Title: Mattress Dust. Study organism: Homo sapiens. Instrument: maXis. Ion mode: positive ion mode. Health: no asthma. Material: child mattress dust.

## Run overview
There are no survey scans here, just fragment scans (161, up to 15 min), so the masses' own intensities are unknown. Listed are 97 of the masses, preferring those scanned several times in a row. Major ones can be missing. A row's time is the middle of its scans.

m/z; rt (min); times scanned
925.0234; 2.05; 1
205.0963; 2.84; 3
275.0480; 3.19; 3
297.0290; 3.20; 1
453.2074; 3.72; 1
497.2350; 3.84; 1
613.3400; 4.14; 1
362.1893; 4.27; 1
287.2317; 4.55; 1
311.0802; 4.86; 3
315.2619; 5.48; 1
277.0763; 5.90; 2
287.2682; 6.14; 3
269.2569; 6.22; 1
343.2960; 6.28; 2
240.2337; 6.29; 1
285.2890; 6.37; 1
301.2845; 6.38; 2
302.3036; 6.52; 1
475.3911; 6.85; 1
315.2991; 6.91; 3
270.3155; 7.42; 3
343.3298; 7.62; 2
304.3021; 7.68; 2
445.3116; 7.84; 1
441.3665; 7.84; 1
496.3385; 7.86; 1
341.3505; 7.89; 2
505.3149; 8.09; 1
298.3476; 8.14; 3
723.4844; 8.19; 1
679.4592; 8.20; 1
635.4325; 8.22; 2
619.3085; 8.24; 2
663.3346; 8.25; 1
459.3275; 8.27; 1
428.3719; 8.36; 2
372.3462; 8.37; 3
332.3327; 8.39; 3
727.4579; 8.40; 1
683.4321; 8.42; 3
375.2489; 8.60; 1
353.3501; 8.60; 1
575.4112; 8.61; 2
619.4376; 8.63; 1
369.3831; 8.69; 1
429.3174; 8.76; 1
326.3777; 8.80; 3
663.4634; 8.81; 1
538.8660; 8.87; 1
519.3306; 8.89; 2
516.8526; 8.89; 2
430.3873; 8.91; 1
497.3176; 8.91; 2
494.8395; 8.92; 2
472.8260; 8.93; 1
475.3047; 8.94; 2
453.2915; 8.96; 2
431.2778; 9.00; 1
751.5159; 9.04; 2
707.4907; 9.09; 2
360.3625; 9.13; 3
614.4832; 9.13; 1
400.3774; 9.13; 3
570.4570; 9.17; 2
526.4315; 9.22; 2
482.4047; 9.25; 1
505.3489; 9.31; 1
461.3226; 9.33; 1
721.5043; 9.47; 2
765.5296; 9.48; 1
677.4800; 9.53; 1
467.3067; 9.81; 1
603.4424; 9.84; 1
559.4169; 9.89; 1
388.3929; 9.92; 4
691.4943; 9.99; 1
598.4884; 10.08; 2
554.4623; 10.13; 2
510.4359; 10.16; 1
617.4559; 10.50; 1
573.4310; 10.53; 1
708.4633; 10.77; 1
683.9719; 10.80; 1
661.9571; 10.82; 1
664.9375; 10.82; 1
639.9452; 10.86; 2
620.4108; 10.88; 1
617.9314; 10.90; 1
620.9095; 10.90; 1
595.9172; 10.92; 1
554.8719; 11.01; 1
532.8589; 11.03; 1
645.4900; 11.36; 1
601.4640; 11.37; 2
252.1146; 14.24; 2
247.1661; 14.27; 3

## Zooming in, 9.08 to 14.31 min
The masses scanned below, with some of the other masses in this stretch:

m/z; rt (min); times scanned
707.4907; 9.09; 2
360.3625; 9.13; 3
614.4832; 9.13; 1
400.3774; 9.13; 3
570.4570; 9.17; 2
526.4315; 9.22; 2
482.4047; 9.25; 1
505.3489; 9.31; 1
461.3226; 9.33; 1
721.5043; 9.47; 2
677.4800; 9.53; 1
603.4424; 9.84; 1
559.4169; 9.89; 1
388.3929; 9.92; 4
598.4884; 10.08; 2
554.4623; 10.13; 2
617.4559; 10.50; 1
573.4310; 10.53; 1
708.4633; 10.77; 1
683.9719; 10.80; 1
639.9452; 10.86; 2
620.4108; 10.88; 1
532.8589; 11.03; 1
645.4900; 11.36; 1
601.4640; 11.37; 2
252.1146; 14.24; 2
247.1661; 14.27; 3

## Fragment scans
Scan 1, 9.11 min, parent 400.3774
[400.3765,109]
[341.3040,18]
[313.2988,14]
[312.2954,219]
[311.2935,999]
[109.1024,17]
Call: [M]+ of C24H50NO3; a weak lead is 2-hydroxyethyl-dimethyl-(2-octadecanoyloxyethyl)azanium, CCCCCCCCCCCCCCCCCC(=O)OCC[N+](C)(C)CCO or something close to it.
Peak assignments: 311.2935 C20H39O2+; 400.3765 precursor

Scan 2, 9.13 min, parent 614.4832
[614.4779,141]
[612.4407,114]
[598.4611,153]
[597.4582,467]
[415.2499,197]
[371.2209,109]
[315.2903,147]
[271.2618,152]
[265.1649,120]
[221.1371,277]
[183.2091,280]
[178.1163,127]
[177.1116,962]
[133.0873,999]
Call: [M+NH4]+ of C31H64O10; a weak lead is CCCCCCCCCCCCCOCCOCCOCCOCCOCCOCCOCCOCCOCCO or something close to it. Class: Organooxygen compounds.
Peak assignments: 133.0873 C6H13O3+; 177.1116 C8H17O4+; 183.2091 C13H27+; 221.1371 C10H21O5+; 265.1649 C12H25O6+; 271.2618 C17H35O2+; 315.2903 C19H39O3+; 415.2499 C18H39O10+; 597.4582 C31H65O10+; 614.4779 precursor
Candidates for C31H64O10 [M+NH4]+, with the chance of each: CCCCCCCCCCCCCOCCOCCOCCOCCOCCOCCOCCOCCOCCO (37%); CC(C)CCCCCCCCCCOCCOCCOCCOCCOCCOCCOCCOCCOCCO (6%); CCCCCCCCCCC(C)COCCOCCOCCOCCOCCOCCOCCOCCOCCO (4%); something else (53%)

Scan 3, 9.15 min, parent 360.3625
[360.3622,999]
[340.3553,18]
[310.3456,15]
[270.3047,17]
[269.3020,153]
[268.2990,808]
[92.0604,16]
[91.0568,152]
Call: [M]+ of C25H46N; probably Cetalkonium, CCCCCCCCCCCCCCCC[N+](C)(C)Cc1ccccc1 or a near isomer.
Peak assignments: 268.2990 C18H38N+; 360.3622 precursor

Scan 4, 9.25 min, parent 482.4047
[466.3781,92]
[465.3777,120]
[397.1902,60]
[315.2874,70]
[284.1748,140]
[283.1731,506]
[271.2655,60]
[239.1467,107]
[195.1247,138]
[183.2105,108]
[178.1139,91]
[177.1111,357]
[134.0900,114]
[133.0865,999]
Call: C25H56NO7+; most likely C25H52O7 as [M+NH4]+. No structure assigned. Class: Organooxygen compounds.
Peak assignments: 183.2105 C13H27+; 239.1467 C10H23O6+; 283.1731 C12H27O7+; 465.3777 C25H53O7+; 466.3781 C24H52NO7+
Candidates for C25H52O7 [M+NH4]+, with the chance of each: CCCCCCCCCCCCCOCCOCCOCCOCCOCCOCCO (24%); CCCCCCCCCCCC(C)OCCOCCOCCOCCOCCOCCO (in silico) (8%); something else (68%)

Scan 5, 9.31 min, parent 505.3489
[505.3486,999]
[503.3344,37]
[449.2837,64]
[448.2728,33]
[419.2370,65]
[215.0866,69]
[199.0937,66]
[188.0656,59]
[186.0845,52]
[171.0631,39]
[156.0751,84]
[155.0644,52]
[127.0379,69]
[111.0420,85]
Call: C28H50NaO6+; most likely C28H50O6 as [M+Na]+. No structure assigned.
Peak assignments: 111.0420 C4H8NaO2+; 199.0937 C8H16NaO4+; 419.2370 C22H36NaO6+; 449.2837 C24H42NaO6+; 505.3486 precursor

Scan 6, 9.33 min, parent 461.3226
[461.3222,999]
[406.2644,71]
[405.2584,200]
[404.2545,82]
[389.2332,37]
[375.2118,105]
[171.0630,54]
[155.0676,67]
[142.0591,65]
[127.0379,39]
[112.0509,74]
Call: C26H46NaO5+; most likely C26H46O5 as [M+Na]+. No structure assigned. Class: Benzene and substituted derivatives.
Peak assignments: 155.0676 C6H12NaO3+; 171.0630 C6H12NaO4+; 375.2118 C20H32NaO5+; 389.2332 C21H34NaO5+; 405.2584 C22H38NaO5+; 461.3222 precursor

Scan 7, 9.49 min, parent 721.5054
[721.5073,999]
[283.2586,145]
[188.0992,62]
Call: Ion formula C36H74NaO12+; adduct and structure open. This ion alone may not settle the call.

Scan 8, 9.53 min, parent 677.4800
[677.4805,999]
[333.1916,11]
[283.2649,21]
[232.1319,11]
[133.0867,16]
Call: C34H70NaO11+; most likely C34H70O11 as [M+Na]+. No structure assigned. This ion alone may not settle the call.
Peak assignments: 133.0867 C6H13O3+; 283.2649 C18H35O2+; 677.4805 precursor

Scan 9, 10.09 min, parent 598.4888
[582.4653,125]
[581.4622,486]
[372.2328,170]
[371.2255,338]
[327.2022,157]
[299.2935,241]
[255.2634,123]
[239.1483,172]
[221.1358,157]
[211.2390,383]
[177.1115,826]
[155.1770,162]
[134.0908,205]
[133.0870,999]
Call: [M+NH4]+ of C31H64O9; a weak lead is CCCCCCCCCCCCCCCOCCOCCOCCOCCOCCOCCOCCOCCO or something close to it. Class: Organooxygen compounds.
Peak assignments: 239.1483 C10H23O6+; 299.2935 C19H39O2+; 327.2022 C14H31O8+; 371.2255 C16H35O9+; 581.4622 C31H65O9+
Candidates for C31H64O9 [M+NH4]+, with the chance of each: CCCCCCCCCCCCCCCOCCOCCOCCOCCOCCOCCOCCOCCO (41%); something else (59%)

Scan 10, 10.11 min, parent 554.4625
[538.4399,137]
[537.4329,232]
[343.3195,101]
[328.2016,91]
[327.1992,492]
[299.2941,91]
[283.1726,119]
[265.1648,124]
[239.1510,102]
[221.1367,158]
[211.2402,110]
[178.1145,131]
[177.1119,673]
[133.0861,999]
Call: [M+NH4]+ of C29H60O8; a weak lead is CCCCCCCCCCCCCCCOCCOCCOCCOCCOCCOCCOCCO or something close to it. Class: Organooxygen compounds.
Peak assignments: 211.2402 C15H31+; 265.1648 C12H25O6+; 283.1726 C12H27O7+; 299.2941 C19H39O2+; 327.1992 C14H31O8+; 537.4329 C29H61O8+

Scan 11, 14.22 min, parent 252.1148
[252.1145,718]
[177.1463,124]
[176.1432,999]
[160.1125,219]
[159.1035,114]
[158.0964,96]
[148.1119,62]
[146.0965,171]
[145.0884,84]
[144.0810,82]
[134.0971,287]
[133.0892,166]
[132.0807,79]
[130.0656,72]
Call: Tentative formulas, best first: C14H19ClNO+, score 0.44.

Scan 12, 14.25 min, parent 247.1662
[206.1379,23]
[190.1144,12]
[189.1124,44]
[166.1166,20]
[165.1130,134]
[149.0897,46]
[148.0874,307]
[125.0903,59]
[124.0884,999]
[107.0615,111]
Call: Ion formula probably C12H19N6+.
Peak assignments: 107.0615 C6H7N2+; 124.0884 C6H10N3+; 148.0874 C8H10N3+; 165.1130 C8H13N4+; 189.1124 C10H13N4+

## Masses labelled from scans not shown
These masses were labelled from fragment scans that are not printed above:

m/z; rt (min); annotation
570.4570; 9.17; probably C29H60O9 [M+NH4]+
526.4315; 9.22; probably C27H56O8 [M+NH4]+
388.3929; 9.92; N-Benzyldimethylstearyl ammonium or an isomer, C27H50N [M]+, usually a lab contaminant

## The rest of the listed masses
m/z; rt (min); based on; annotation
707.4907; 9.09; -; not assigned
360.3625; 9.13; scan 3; likely Cetalkonium or an isomer, C25H46N [M]+, usually a lab contaminant
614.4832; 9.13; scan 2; tentatively CCCCCCCCCCCCCOCCOCCOCCOCCOCCOCCOCCOCCOCCO or an isomer, C31H64O10 [M+NH4]+, usually a lab contaminant
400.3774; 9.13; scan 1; tentatively 2-hydroxyethyl-dimethyl-(2-octadecanoyloxyethyl)azanium or an isomer, C24H50NO3 [M]+, usually a lab contaminant
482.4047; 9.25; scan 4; probably C25H52O7 [M+NH4]+
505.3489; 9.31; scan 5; probably C28H50O6 [M+Na]+
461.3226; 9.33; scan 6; probably C26H46O5 [M+Na]+
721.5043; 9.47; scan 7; probably C36H74NaO12+
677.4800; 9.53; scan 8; probably C34H70O11 [M+Na]+
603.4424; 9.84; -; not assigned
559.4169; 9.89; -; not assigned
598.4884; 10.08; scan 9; tentatively CCCCCCCCCCCCCCCOCCOCCOCCOCCOCCOCCOCCOCCO or an isomer, C31H64O9 [M+NH4]+, usually a lab contaminant
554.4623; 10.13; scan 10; tentatively CCCCCCCCCCCCCCCOCCOCCOCCOCCOCCOCCOCCO or an isomer, C29H60O8 [M+NH4]+, usually a lab contaminant
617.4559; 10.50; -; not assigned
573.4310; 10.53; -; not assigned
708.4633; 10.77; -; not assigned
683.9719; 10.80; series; probably an ethoxylated polymer, one of a series 44.026 Da apart in neutral mass
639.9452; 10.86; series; probably an ethoxylated polymer, one of a series 44.026 Da apart in neutral mass
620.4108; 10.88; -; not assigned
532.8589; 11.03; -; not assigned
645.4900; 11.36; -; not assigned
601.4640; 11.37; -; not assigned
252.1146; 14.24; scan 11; not assigned
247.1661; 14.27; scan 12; tentatively C12H19N6+